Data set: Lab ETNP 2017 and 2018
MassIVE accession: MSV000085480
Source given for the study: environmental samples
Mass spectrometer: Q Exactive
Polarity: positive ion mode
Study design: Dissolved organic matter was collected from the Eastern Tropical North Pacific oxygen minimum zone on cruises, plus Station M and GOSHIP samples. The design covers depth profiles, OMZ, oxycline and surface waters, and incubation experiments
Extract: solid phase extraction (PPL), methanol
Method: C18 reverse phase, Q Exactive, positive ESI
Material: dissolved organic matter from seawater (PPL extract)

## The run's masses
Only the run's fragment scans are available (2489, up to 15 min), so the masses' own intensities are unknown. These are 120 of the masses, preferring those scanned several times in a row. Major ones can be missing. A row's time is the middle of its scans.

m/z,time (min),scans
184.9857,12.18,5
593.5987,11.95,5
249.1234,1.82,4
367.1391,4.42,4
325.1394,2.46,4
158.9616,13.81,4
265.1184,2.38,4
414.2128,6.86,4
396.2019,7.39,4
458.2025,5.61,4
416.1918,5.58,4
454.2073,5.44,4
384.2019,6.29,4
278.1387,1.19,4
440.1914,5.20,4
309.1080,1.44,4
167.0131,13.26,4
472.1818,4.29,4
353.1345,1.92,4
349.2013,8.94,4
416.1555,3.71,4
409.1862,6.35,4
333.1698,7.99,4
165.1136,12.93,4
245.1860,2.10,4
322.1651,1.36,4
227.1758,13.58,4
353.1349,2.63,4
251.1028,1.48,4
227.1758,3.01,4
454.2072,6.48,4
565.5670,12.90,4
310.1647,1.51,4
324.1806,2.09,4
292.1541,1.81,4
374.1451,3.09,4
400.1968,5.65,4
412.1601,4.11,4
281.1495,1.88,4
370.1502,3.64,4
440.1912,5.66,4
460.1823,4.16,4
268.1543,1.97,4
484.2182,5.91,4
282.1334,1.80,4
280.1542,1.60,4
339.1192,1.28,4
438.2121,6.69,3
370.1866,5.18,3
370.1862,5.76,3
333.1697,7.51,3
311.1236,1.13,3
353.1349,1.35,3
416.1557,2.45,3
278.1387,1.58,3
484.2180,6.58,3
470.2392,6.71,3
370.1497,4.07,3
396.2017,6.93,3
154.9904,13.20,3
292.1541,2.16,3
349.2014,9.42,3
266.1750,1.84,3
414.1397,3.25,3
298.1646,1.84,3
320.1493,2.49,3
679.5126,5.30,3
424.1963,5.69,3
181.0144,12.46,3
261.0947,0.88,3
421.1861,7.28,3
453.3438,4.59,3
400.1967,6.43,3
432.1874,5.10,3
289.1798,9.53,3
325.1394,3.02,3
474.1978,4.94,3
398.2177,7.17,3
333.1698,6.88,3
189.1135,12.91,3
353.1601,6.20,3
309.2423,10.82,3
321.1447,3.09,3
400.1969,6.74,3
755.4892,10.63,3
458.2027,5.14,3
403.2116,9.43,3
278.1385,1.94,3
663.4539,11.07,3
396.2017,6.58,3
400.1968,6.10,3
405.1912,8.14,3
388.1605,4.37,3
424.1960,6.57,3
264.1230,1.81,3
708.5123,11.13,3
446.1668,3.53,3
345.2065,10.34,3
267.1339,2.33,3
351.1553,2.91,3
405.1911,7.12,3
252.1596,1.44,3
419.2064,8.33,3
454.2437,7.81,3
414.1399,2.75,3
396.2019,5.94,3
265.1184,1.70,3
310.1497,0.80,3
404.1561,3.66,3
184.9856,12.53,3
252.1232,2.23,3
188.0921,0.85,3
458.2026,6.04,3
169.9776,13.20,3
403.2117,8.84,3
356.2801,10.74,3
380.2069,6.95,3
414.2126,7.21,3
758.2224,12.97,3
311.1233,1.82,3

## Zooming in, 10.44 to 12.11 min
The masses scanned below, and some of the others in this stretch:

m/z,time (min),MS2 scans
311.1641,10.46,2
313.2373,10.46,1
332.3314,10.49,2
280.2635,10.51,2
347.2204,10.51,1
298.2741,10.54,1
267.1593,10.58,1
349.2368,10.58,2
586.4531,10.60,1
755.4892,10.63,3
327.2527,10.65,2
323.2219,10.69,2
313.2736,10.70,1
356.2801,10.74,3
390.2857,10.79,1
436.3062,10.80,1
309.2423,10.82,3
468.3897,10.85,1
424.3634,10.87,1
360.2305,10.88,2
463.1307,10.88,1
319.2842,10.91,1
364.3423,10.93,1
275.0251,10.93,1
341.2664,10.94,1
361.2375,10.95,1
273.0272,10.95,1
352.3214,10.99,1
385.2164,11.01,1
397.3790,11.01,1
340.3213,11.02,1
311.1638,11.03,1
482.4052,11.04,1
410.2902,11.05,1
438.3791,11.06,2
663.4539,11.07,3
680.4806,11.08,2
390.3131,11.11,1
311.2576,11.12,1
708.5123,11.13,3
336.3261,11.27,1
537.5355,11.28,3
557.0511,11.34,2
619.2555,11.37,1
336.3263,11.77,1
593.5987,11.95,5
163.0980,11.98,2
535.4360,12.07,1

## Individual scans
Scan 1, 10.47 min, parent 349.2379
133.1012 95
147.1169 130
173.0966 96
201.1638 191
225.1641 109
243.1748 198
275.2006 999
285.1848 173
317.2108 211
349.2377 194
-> Ion formula C21H33O4+; adduct and structure open.
Peak formulas, by exact mass:
349.2377: precursor
317.2108: C20H29O3+
285.1848: C19H25O2+
275.2006: C18H27O2+
243.1748: C17H23O+
201.1638: C15H21+
173.0966: C12H13O+
147.1169: C11H15+
133.1012: C10H13+

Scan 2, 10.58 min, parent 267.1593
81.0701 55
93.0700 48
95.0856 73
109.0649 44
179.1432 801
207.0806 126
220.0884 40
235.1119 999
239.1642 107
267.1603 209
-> Ion formula C15H23O4+; adduct and structure open.

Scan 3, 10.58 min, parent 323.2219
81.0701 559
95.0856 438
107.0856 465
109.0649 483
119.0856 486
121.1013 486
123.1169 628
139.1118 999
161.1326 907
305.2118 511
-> Ion formula C19H31O4+; adduct and structure open.
Peak formulas, by exact mass:
305.2118: C19H29O3+
161.1326: C12H17+
139.1118: C9H15O+
123.1169: C9H15+
121.1013: C9H13+
119.0856: C9H11+
109.0649: C7H9O+
107.0856: C8H11+
95.0856: C7H11+
81.0701: C6H9+

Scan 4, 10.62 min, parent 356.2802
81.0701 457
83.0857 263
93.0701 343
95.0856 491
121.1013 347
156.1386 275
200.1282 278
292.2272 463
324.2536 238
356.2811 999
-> Ion formula C20H38NO4+; adduct and structure open.
Peak formulas, by exact mass:
356.2811: precursor
324.2536: C19H34NO3+
292.2272: C18H30NO2+
200.1282: C10H18NO3+
156.1386: C9H18NO+
121.1013: C9H13+
95.0856: C7H11+
93.0701: C7H9+
83.0857: C6H11+
81.0701: C6H9+

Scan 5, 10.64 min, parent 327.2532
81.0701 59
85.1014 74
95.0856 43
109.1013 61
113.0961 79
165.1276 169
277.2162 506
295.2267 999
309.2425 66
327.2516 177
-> C19H35O4+; most likely C19H34O4 as [M+H]+. No structure assigned.
Peak formulas, by exact mass:
327.2516: precursor
309.2425: C19H33O3+
295.2267: C18H31O3+
277.2162: C18H29O2+
165.1276: C11H17O+
113.0961: C7H13O+
109.1013: C8H13+
95.0856: C7H11+
85.1014: C6H13+
81.0701: C6H9+
Ranked candidates for C19H34O4 [M+H]+:
0.22 methyl 9,12-dioxooctadecanoate, CCCCCCC(=O)CCC(=O)CCCCCCCC(=O)OC
0.03 methyl 8,11-dioxooctadecanoate, CCCCCCCC(=O)CCC(=O)CCCCCCC(=O)OC
0.75 something else

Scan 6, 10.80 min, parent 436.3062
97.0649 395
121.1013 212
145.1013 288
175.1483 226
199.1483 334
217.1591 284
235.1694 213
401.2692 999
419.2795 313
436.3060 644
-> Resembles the [M+NH4]+ spectrum of 12-Ketolithocholic acid (CC(CCC(=O)O)C1CCC2C3CCC4CC(O)CCC4(C)C3CC(=O)C12C, m/z 408.3108); the precursor differs by +CO. Ion C25H42NO5+, neutral C25H38O5. The link is tentative.
Peak formulas, by exact mass:
436.3060: precursor
419.2795: C25H39O5+
401.2692: C25H37O4+
199.1483: C15H19+
175.1483: C13H19+
145.1013: C11H13+
121.1013: C9H13+
97.0649: C6H9O+

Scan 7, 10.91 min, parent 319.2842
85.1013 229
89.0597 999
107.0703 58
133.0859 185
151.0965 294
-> Formula C18H38O4, ion [M+H]+. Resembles Triethylene Glycol Monododecyl Ether (CCCCCCCCCCCCOCCOCCOCCO) but not peak for peak; possibly an isomer. The spectrum does not place double bonds or branches.
Peak formulas, by exact mass:
151.0965: C6H15O4+
107.0703: C4H11O3+
85.1013: C6H13+

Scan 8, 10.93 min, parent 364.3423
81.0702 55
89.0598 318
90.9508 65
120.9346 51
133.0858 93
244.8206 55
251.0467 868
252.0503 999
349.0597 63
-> Tentative composition C20H46NO4+.

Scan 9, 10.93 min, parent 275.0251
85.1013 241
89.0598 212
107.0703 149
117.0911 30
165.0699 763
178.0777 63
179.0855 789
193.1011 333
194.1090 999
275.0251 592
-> No confident formula. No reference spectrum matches.

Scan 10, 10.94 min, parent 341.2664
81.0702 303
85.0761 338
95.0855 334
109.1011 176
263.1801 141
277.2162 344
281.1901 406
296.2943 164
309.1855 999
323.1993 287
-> Elutes with scan 7, and the two masses fit one molecule, C18H38O4, as [M+H]+ there and [M+Na]+ here. So this ion is probably C18H38NaO4+.

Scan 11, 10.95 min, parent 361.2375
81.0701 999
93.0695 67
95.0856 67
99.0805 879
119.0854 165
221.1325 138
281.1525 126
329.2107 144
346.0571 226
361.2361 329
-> Ion formula C22H33O4+; adduct and structure open.
Peak formulas, by exact mass:
361.2361: precursor
329.2107: C21H29O3+
281.1525: C19H21O2+
119.0854: C9H11+
99.0805: C6H11O+
95.0856: C7H11+
93.0695: C7H9+
81.0701: C6H9+

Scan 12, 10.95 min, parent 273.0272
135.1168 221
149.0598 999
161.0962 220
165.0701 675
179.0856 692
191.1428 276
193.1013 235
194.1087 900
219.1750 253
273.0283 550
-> Tentative composition C15H14Br+. A better scan would help confirm this.

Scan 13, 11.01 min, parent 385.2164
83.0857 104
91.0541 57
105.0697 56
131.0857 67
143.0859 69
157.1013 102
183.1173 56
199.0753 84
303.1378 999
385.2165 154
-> Candidate ion formulas, none certain: C27H29O2+ 0.65; C19H33N2O4S+ 0.34. Assuming C27H29O2+: assigned ions: 303.1378 C21H19O2+, 199.0753 C13H11O2+, 183.1173 C14H15+, 157.1013 C12H13+, 143.0859 C11H11+, 131.0857 C10H11+, 105.0697 C8H9+, 91.0541 C7H7+, 83.0857 C6H11+. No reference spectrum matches.

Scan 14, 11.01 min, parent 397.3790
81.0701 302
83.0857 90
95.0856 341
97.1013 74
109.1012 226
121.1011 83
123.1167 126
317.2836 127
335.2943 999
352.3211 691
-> Neutral losses: C2H7N to 352.3211. Fragments with one fitting formula: 123.1167 C9H15+, 121.1011 C9H13+, 109.1012 C8H13+, 97.1013 C7H13+, 95.0856 C7H11+, 83.0857 C6H11+, 81.0701 C6H9+. Candidate ion formulas, none certain: C24H49N2O2+ 0.17. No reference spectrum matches.

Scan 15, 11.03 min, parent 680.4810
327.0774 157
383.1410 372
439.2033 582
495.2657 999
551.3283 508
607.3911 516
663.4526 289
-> [M+NH4]+ of C42H63O4P, probably Tris(2,4-di-tert-butylphenyl)phosphate, CC(C)(C)c1ccc(OP(=O)(Oc2ccc(C(C)(C)C)cc2C(C)(C)C)Oc2ccc(C(C)(C)C)cc2C(C)(C)C)c(C(C)(C)C)c1.
Peak formulas, by exact mass:
663.4526: C42H64O4P+
607.3911: C38H56O4P+
551.3283: C34H48O4P+
495.2657: C30H40O4P+
439.2033: C26H32O4P+
383.1410: C22H24O4P+
327.0774: C18H16O4P+
Ranked candidates for C42H63O4P [M+NH4]+:
0.84 Tris(2,4-di-tert-butylphenyl)phosphate, CC(C)(C)c1ccc(OP(=O)(Oc2ccc(C(C)(C)C)cc2C(C)(C)C)Oc2ccc(C(C)(C)C)cc2C(C)(C)C)c(C(C)(C)C)c1
0.16 something else

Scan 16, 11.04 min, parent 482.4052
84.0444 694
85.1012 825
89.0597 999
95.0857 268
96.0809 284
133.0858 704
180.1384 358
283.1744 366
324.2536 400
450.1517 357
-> Ion formula C25H56NO7+; adduct and structure open. Likely class: Organooxygen compounds. A better scan would help confirm this.
Peak formulas, by exact mass:
283.1744: C12H27O7+
180.1384: C11H18NO+
95.0857: C7H11+
85.1012: C6H13+

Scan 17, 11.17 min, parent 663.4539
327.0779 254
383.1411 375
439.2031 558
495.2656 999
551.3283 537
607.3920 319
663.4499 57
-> Appears at about the same time as scan 15, and together they fit one molecule, C42H63O4P, as [M+NH4]+ there and [M+H]+ here. C42H63O4P, seen as [M+H]+. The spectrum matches Tris(2,4-di-tert-butylphenyl)phosphate, CC(C)(C)c1ccc(OP(=O)(Oc2ccc(C(C)(C)C)cc2C(C)(C)C)Oc2ccc(C(C)(C)C)cc2C(C)(C)C)c(C(C)(C)C)c1 (MSI level 2).
Peak formulas, by exact mass:
663.4499: precursor
607.3920: C38H56O4P+
551.3283: C34H48O4P+
495.2656: C30H40O4P+
439.2031: C26H32O4P+
383.1411: C22H24O4P+

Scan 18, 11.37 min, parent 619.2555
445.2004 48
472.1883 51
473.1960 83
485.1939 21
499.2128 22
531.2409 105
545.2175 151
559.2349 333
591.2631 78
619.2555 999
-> C36H35N4O6+; most likely C36H34N4O6 as [M+H]+. No structure assigned.
Peak formulas, by exact mass:
619.2555: precursor
591.2631: C35H35N4O5+
559.2349: C34H31N4O4+
545.2175: C33H29N4O4+
445.2004: C28H29O5+

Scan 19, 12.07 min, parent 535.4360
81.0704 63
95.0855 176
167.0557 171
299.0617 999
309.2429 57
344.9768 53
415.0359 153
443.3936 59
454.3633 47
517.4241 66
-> Tentative composition C33H59O5+. This ion alone may not settle the call. Much of the strong signal is not assigned to this ion.

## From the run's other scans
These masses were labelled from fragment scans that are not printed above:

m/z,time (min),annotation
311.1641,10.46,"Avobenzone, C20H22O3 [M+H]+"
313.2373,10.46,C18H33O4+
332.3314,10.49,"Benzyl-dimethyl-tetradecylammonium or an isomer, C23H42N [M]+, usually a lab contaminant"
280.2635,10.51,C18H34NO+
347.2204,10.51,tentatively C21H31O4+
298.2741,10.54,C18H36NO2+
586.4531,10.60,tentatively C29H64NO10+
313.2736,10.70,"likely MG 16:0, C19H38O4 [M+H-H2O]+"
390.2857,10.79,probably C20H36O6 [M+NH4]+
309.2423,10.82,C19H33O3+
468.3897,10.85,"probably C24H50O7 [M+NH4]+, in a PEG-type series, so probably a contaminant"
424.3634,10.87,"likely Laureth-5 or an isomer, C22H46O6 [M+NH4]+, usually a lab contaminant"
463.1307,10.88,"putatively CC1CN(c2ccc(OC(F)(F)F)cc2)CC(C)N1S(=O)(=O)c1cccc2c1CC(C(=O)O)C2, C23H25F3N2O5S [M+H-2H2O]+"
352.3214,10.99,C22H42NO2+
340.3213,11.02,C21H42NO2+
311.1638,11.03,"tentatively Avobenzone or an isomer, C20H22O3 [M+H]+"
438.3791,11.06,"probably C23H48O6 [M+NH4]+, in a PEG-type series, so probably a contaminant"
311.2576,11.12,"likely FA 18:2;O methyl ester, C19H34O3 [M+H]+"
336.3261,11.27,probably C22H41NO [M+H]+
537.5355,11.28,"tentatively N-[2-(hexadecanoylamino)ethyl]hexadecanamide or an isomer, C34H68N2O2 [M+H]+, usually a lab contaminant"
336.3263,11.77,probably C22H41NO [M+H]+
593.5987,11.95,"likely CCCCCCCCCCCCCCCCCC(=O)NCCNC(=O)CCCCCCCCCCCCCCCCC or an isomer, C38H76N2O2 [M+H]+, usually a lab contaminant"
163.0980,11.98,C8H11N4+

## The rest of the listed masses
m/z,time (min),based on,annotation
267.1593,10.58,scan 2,probably C15H23O4+
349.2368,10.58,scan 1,C21H33O4+
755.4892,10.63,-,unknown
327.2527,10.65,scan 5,probably C19H34O4 [M+H]+
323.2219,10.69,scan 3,C19H31O4+
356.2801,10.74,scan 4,C20H38NO4+
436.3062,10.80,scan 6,probably C25H38O5 [M+NH4]+
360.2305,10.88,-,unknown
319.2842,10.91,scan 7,"tentatively Triethylene Glycol Monododecyl Ether or an isomer, C18H38O4 [M+H]+, usually a lab contaminant"
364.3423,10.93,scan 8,"tentatively C20H46NO4+, in a PEG-type series, so probably a contaminant"
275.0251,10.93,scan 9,unknown
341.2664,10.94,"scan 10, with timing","probably [M+Na]+ of the molecule that gives 319.2842 (tentatively Triethylene Glycol Monododecyl Ether or an isomer), usually a lab contaminant"
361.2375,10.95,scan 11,C22H33O4+
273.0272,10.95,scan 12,tentatively C15H14Br+
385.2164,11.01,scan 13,unknown
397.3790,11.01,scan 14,unknown
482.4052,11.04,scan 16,"probably C25H56NO7+, in a PEG-type series, so probably a contaminant"
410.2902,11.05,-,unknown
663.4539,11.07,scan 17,"putatively Tris(2,4-di-tert-butylphenyl)phosphate, C42H63O4P [M+H]+, usually a lab contaminant"
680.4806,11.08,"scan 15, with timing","probably [M+NH4]+ of the molecule that gives 663.4539 (putatively Tris(2,4-di-tert-butylphenyl)phosphate), usually a lab contaminant"
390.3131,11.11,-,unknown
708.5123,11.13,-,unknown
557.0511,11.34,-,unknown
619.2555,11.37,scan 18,probably C36H34N4O6 [M+H]+
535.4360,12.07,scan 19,tentatively C33H59O5+ (the spectrum may be mixed)

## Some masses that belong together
- At 10.91 min, 2 masses probably come from one molecule, tentatively Triethylene Glycol Monododecyl Ether or an isomer (C18H38O4), usually a lab contaminant: 319.2842 [M+H]+ and 341.2664 [M+Na]+.
- At 11.07 min, 2 masses probably come from one molecule, putatively Tris(2,4-di-tert-butylphenyl)phosphate (C42H63O4P), usually a lab contaminant: 663.4539 [M+H]+ and 680.4806 [M+NH4]+.